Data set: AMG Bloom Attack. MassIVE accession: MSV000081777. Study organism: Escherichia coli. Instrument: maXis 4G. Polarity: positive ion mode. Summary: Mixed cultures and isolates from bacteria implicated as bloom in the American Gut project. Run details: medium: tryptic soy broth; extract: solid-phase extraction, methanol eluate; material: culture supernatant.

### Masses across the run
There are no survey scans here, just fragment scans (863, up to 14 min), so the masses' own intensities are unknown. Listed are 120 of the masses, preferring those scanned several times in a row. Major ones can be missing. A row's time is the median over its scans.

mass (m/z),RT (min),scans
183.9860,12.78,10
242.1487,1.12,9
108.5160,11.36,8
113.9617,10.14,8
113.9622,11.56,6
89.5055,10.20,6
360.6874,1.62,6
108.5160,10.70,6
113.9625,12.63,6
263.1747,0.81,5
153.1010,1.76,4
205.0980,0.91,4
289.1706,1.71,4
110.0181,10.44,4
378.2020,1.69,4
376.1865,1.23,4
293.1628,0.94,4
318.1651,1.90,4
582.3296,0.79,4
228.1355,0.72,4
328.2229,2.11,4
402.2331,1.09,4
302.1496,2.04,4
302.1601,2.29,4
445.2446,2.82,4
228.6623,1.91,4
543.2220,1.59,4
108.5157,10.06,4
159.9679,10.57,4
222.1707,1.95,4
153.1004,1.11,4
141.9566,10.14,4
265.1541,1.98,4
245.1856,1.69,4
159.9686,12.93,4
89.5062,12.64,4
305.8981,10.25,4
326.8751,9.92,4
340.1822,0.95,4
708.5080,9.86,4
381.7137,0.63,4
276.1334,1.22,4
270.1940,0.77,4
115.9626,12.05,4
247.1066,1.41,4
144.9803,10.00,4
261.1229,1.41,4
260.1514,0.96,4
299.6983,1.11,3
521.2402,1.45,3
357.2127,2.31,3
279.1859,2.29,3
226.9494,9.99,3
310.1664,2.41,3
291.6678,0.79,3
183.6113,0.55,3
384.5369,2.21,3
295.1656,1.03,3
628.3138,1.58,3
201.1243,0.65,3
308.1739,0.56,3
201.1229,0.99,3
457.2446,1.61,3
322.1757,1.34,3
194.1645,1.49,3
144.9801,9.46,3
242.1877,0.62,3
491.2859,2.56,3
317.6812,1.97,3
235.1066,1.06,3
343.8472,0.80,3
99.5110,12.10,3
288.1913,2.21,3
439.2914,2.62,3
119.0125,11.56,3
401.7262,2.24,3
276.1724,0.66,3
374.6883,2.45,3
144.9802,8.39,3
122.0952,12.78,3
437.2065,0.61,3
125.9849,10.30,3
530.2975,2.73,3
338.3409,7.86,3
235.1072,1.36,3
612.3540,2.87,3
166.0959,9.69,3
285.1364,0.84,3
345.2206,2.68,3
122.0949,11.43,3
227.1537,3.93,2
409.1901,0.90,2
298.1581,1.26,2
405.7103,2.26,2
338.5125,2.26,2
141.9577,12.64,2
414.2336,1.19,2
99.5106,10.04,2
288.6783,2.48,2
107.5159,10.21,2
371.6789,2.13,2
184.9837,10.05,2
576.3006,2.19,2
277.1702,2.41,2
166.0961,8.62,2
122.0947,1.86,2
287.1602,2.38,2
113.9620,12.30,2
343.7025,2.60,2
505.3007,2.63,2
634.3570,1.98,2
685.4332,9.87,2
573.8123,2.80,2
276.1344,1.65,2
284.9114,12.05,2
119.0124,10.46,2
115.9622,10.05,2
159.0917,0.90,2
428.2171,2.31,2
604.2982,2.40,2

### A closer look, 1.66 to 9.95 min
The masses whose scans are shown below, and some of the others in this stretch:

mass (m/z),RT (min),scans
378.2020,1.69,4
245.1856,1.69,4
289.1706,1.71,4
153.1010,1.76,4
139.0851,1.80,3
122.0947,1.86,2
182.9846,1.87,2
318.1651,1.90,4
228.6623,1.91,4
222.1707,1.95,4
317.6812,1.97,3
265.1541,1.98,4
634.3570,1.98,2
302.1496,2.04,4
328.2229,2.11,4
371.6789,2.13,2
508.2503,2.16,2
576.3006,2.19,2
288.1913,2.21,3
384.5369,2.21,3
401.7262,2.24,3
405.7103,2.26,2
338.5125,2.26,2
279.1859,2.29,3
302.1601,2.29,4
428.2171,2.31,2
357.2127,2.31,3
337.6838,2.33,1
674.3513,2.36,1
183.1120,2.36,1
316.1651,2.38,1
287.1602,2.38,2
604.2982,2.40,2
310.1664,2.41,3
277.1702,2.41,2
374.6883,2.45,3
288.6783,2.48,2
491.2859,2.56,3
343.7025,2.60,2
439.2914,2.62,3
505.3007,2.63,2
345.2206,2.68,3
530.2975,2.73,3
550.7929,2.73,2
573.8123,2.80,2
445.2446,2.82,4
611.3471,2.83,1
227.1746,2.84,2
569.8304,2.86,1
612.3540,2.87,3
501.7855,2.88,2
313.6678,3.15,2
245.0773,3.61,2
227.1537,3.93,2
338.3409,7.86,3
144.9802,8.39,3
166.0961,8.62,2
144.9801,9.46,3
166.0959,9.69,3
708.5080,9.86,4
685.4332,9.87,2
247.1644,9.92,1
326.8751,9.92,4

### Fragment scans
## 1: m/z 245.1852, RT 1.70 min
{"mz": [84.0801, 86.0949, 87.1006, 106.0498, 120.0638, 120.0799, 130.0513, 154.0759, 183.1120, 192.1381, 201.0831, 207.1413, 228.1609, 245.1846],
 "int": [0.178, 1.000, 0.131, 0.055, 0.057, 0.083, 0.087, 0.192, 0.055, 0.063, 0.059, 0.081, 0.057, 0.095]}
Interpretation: C12H25N2O3+; most likely C12H24N2O3 as [M+H]+. No structure assigned. Class: Carboxylic acids and derivatives.
Peak assignments: 84.0801 C5H10N+; 86.0949 C5H12N+; 106.0498 C3H8NO3+; 120.0638 C4H10NO3+; 120.0799 C8H10N+; 183.1120 C9H15N2O2+; 192.1381 C12H18NO+ (loss of 2 H2O + NH3); 228.1609 C12H22NO3+ (loss of NH3); 245.1846 C12H25N2O3+ precursor
Structure candidates for C12H24N2O3 [M+H]+, most likely first: Leucylleucine, CC(C)CC(N)C(=O)NC(CC(C)C)C(=O)O, p=21%; none of these, p=79%

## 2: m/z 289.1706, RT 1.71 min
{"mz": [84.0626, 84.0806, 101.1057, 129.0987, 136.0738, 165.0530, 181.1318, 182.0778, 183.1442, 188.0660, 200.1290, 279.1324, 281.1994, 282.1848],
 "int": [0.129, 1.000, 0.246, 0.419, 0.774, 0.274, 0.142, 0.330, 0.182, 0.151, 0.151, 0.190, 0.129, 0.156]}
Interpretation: Fragments with one fitting formula: 101.1057 C5H13N2+, 84.0806 C5H10N+. Commonly read as 84.0806 (lysine or pipecolate immonium), though other structures fit.

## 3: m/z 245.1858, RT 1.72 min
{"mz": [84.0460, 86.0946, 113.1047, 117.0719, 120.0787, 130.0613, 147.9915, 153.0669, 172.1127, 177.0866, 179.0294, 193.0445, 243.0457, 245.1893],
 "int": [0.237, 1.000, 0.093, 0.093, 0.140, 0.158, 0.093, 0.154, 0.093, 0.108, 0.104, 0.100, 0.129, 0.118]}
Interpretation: Ion formula probably C12H25N2O3+. Class: Carboxylic acids and derivatives.
Peak assignments: 86.0946 C5H12N+

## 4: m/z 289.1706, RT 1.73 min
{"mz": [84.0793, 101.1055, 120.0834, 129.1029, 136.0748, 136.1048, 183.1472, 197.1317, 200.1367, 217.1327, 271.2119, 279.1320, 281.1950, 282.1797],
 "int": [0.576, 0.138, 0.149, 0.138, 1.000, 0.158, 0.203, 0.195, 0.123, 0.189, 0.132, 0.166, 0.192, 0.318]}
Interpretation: Fragments with one fitting formula: 101.1055 C5H13N2+, 84.0793 C5H10N+. Commonly read as 84.0793 (lysine or pipecolate immonium), though other structures fit.

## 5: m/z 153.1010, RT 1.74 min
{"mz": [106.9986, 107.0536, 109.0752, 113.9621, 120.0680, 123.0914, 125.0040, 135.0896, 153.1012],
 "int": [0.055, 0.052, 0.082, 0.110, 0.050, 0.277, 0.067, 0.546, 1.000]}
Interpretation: Composition C8H13N2O+; not identified further. A better scan would help confirm this.

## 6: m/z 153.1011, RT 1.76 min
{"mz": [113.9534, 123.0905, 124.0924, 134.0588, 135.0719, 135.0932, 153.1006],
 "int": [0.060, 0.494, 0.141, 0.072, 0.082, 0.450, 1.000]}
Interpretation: Composition C8H13N2O+; not identified further. A better scan would help confirm this.

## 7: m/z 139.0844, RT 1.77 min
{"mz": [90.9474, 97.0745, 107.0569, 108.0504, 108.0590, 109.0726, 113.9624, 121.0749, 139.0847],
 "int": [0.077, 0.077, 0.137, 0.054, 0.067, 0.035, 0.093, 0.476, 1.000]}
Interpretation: Ion formula probably C5H12N2NaO+.
Peak assignments: 97.0745 C3H10N2Na+ (loss of C2H2O); 107.0569 C4H8N2Na+ (loss of CH4O); 109.0726 C4H10N2Na+ (loss of CH2O); 121.0749 C5H10N2Na+ (loss of H2O); 139.0847 C5H12N2NaO+ precursor
Structure candidates for C5H12N2O [M+Na]+, most likely first: N-Butylurea, CCCCNC(N)=O, p=27%; 2-amino-N,2-dimethylpropanamide, CNC(=O)C(C)(C)N, p=5%; 1,1-diethylurea, CCN(CC)C(N)=O, p=3%; none of these, p=65%

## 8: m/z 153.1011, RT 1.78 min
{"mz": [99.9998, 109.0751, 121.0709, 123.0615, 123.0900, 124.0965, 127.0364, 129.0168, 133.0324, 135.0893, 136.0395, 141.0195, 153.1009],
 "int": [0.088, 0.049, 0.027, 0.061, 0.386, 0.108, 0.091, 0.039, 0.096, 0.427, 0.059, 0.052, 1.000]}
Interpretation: Composition C8H13N2O+; not identified further. A better scan would help confirm this.

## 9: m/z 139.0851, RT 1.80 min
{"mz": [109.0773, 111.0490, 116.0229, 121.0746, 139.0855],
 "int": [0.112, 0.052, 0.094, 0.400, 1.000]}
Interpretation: C7H11N2O+; most likely C7H10N2O as [M+H]+. No structure assigned. A better scan would help confirm this.
Peak assignments: 109.0773 C6H9N2+ (loss of CH2O); 121.0746 C7H9N2+ (loss of H2O); 139.0855 C7H11N2O+ precursor
Structure candidates for C7H10N2O [M+H]+, most likely first: 2-(3-methylpyrazin-2-yl)ethanol, Cc1nccnc1CCO, p=24%; 2-(6-methylpyrazin-2-yl)ethanol, Cc1cncc(CCO)n1, p=17%; 2-(5-methylpyrazin-2-yl)ethanol, Cc1cnc(CCO)cn1, p=4%; 3-(2-methyl-1H-imidazol-5-yl)prop-2-en-1-ol, Cc1ncc(C=CCO)[nH]1, p=3%; none of these, p=52%

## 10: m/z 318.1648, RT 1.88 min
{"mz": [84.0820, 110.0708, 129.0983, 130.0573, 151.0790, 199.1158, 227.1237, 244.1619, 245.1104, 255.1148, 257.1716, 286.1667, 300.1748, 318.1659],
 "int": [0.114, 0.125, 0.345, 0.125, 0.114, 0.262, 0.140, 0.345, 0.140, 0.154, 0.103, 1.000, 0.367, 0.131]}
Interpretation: Mass differences fit C2H2O3 to 244.1619. Fragments with one fitting formula: 84.0820 C5H10N+.

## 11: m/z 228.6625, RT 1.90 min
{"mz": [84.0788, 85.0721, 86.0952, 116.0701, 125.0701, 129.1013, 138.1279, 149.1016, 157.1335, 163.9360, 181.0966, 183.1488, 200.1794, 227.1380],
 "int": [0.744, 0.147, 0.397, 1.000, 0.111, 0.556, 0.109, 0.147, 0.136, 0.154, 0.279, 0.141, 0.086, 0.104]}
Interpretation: Unassigned.

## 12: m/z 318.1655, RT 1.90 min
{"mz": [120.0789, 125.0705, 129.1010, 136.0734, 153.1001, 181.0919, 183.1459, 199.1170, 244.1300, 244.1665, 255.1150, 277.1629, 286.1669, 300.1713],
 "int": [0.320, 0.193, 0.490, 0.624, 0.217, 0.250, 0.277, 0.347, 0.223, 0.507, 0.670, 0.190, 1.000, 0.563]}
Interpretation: Ion formula probably C13H24N3O6+. This spectrum alone may not be enough to confirm it. Some main peaks are unassigned, so the spectrum may be mixed.

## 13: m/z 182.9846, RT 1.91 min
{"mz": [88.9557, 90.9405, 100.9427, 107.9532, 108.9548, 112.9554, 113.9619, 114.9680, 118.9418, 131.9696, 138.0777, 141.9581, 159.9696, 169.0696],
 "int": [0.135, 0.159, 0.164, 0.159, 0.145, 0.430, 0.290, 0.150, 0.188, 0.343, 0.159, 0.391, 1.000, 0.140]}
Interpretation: Reads as inorganic or metal-containing ion. A better scan would help confirm this.

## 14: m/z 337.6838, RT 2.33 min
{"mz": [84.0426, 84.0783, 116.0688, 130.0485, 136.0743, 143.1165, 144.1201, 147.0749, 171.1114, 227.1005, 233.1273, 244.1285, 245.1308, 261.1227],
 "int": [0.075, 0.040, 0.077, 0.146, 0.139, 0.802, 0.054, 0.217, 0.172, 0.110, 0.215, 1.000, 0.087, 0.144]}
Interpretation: Fragments with one fitting formula: 116.0688 C5H10NO2+.

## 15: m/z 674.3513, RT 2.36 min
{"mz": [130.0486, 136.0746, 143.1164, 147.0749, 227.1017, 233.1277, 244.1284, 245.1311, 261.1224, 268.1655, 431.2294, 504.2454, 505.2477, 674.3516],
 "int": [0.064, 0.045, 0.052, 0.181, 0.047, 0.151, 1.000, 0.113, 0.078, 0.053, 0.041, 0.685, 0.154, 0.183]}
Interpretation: Tentatively CC(N)C(=O)NC(C(=O)N1CCCC1C(=O)NC(Cc1ccc(O)cc1)C(=O)N1CCCC1C(=O)NC(CCC(N)=O)C(=O)O)C(C)C or a related isomer (C32H47N7O9, [M+H]+).
Peak assignments: 130.0486 C5H8NO3+; 136.0746 C8H10NO+; 143.1164 C7H15N2O+; 233.1277 C13H17N2O2+; 261.1224 C14H17N2O3+; 268.1655 C13H22N3O3+; 674.3516 C32H48N7O9+ precursor

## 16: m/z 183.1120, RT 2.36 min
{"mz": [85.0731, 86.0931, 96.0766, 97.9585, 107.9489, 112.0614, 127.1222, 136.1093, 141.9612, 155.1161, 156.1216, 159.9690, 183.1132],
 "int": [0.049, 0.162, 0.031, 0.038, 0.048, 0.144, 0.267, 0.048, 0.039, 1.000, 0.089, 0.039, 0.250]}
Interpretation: Composition C9H15N2O2+; not identified further. A better scan would help confirm this.
Peak assignments: 127.1222 C7H15N2+ (loss of C2O2); 155.1161 C8H15N2O+ (loss of CO); 183.1132 C9H15N2O2+ precursor

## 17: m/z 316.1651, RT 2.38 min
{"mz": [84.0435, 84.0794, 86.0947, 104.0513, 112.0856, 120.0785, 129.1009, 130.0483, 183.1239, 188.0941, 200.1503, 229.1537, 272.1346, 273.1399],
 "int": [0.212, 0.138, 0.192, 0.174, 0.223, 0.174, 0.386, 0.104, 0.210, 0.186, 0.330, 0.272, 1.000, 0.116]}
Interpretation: Ion formula probably C17H22N3O3+. This ion alone may not settle the call.

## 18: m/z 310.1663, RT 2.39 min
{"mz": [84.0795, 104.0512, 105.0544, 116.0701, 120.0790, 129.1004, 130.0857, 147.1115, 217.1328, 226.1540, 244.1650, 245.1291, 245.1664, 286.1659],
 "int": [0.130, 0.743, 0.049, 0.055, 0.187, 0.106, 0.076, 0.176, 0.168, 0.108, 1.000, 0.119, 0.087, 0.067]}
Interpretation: Ion formula probably C16H24NO5+. May be an in-source fragment.

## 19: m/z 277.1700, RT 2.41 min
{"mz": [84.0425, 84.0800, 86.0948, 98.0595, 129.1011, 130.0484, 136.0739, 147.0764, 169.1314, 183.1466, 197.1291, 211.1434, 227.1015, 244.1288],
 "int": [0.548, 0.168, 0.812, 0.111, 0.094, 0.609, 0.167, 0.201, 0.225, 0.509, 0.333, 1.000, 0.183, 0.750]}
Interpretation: Fragments with one fitting formula: 86.0948 C5H12N+, 84.0800 C5H10N+. Commonly read as 86.0948 (leucine or isoleucine immonium), 84.0800 (lysine or pipecolate immonium), though other structures fit.

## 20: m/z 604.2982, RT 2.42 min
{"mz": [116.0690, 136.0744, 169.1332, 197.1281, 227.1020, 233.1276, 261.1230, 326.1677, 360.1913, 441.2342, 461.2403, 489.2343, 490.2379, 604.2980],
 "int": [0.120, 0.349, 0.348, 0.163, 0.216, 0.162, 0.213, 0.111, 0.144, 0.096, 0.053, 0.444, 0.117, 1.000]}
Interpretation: [M+H]+ of C29H41N5O9; probably beta-casochemotide-1, CC(C)C(NC(=O)C1CCCN1C(=O)C(N)Cc1ccc(O)cc1)C(=O)NC(CCC(=O)O)C(=O)N1CCCC1C(=O)O or a near isomer. Class: Polypeptides.
Peak assignments: 136.0744 C8H10NO+; 169.1332 C9H17N2O+; 197.1281 C10H17N2O2+; 227.1020 C10H15N2O4+; 233.1276 C13H17N2O2+; 261.1230 C14H17N2O3+; 489.2343 C24H33N4O7+; 604.2980 C29H42N5O9+ precursor

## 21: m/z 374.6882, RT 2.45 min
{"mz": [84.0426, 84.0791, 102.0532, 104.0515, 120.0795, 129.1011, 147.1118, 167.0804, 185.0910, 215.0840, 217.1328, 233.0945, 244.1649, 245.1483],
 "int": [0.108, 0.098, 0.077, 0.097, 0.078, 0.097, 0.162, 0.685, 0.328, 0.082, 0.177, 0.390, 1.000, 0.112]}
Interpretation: Fragments with one fitting formula: 102.0532 C4H8NO2+, 84.0791 C5H10N+.

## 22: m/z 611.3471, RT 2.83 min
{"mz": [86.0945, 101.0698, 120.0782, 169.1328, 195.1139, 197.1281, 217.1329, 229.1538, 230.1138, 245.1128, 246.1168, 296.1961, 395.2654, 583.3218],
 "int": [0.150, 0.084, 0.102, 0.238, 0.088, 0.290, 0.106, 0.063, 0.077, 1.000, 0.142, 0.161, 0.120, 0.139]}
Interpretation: Fragments with one fitting formula: 101.0698 C4H9N2O+, 86.0945 C5H12N+. Commonly read as 86.0945 (leucine or isoleucine immonium), though other structures fit.

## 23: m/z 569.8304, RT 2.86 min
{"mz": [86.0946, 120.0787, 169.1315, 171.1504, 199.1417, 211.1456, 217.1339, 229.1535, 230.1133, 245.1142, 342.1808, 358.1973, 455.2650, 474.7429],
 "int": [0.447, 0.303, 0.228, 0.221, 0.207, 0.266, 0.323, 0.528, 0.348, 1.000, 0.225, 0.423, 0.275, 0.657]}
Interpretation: Fragments with one fitting formula: 171.1504 C9H19N2O+, 86.0946 C5H12N+. Commonly read as 86.0946 (leucine or isoleucine immonium), though other structures fit.

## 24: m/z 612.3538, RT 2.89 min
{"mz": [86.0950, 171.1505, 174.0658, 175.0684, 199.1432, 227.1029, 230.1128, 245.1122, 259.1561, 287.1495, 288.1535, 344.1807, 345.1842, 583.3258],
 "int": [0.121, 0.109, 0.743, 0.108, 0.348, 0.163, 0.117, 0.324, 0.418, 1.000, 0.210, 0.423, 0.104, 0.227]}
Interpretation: Fragments with one fitting formula: 171.1505 C9H19N2O+, 86.0950 C5H12N+.

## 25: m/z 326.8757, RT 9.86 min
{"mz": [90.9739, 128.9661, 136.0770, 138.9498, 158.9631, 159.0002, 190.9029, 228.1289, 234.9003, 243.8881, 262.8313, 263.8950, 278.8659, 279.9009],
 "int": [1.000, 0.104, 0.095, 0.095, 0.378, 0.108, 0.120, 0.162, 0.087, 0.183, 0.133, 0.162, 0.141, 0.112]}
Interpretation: Reads as salt cluster ion (C2H6O6Cl2Na4K+). A better scan would help confirm this.

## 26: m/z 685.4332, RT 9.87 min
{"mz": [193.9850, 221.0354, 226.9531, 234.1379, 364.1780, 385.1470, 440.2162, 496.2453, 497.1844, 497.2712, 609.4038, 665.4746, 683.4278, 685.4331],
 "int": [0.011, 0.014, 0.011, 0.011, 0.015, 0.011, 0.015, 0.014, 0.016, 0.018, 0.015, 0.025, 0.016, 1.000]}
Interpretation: Ion formula probably C42H63NaO4P+. This ion alone may not settle the call.

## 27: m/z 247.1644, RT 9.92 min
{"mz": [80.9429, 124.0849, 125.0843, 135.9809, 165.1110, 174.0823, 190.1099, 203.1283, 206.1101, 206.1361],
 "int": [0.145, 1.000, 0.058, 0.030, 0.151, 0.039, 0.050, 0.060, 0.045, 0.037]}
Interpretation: Composition C12H19N6+; not identified further. A better scan would help confirm this.
Peak assignments: 124.0849 C6H10N3+; 190.1099 C9H12N5+ (loss of C3H7N); 203.1283 C11H15N4+ (loss of CH4N2)

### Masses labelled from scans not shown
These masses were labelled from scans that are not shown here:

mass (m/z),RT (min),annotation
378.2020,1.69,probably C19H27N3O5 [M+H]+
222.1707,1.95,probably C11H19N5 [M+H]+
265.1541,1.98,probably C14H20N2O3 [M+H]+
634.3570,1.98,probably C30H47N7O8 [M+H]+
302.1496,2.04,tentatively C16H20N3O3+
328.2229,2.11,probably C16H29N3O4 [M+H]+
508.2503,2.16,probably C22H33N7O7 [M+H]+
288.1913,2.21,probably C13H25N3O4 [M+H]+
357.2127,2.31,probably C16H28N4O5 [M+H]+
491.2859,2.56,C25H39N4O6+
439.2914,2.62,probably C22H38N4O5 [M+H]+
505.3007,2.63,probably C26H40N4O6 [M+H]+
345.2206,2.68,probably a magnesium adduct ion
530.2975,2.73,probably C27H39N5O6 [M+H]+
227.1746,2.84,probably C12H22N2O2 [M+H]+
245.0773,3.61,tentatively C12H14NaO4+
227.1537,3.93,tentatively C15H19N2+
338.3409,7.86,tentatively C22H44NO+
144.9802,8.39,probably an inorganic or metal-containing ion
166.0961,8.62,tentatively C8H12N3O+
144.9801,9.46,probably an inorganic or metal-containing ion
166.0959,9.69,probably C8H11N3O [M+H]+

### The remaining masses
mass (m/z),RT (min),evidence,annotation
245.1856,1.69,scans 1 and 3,probably C12H24N2O3 [M+H]+
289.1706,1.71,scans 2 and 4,not assigned
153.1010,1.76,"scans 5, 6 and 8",probably C8H13N2O+
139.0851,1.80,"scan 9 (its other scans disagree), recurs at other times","probably C7H10N2O [M+H]+ (perhaps background, or a peak's tail)"
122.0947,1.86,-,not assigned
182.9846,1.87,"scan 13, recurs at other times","probably an inorganic or metal-containing ion (perhaps background, or a peak's tail)"
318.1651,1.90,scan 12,tentatively C13H24N3O6+ (the spectrum may be mixed)
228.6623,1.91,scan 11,not assigned
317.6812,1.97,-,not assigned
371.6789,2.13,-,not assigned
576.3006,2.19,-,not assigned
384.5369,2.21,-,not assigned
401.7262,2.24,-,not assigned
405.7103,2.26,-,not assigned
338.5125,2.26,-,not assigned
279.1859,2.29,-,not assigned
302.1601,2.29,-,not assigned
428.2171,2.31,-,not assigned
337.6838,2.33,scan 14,not assigned
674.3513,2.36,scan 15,"tentatively CC(N)C(=O)NC(C(=O)N1CCCC1C(=O)NC(Cc1ccc(O)cc1)C(=O)N1CCCC1C(=O)NC(CCC(N)=O)C(=O)O)C(C)C or an isomer, C32H47N7O9 [M+H]+"
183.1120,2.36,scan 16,probably C9H15N2O2+
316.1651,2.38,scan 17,tentatively C17H22N3O3+
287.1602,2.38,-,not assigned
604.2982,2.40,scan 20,"likely beta-casochemotide-1 or an isomer, C29H41N5O9 [M+H]+"
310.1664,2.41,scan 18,tentatively C16H24NO5+
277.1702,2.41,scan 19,not assigned
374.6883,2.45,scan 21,not assigned
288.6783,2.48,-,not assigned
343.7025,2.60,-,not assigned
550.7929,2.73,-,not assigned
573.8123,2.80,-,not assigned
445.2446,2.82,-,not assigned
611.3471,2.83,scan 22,not assigned
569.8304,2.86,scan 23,not assigned
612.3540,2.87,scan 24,not assigned
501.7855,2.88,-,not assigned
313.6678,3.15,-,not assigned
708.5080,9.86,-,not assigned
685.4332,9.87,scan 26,tentatively C42H63NaO4P+
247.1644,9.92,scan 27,probably C12H19N6+
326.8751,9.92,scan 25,probably a salt cluster ion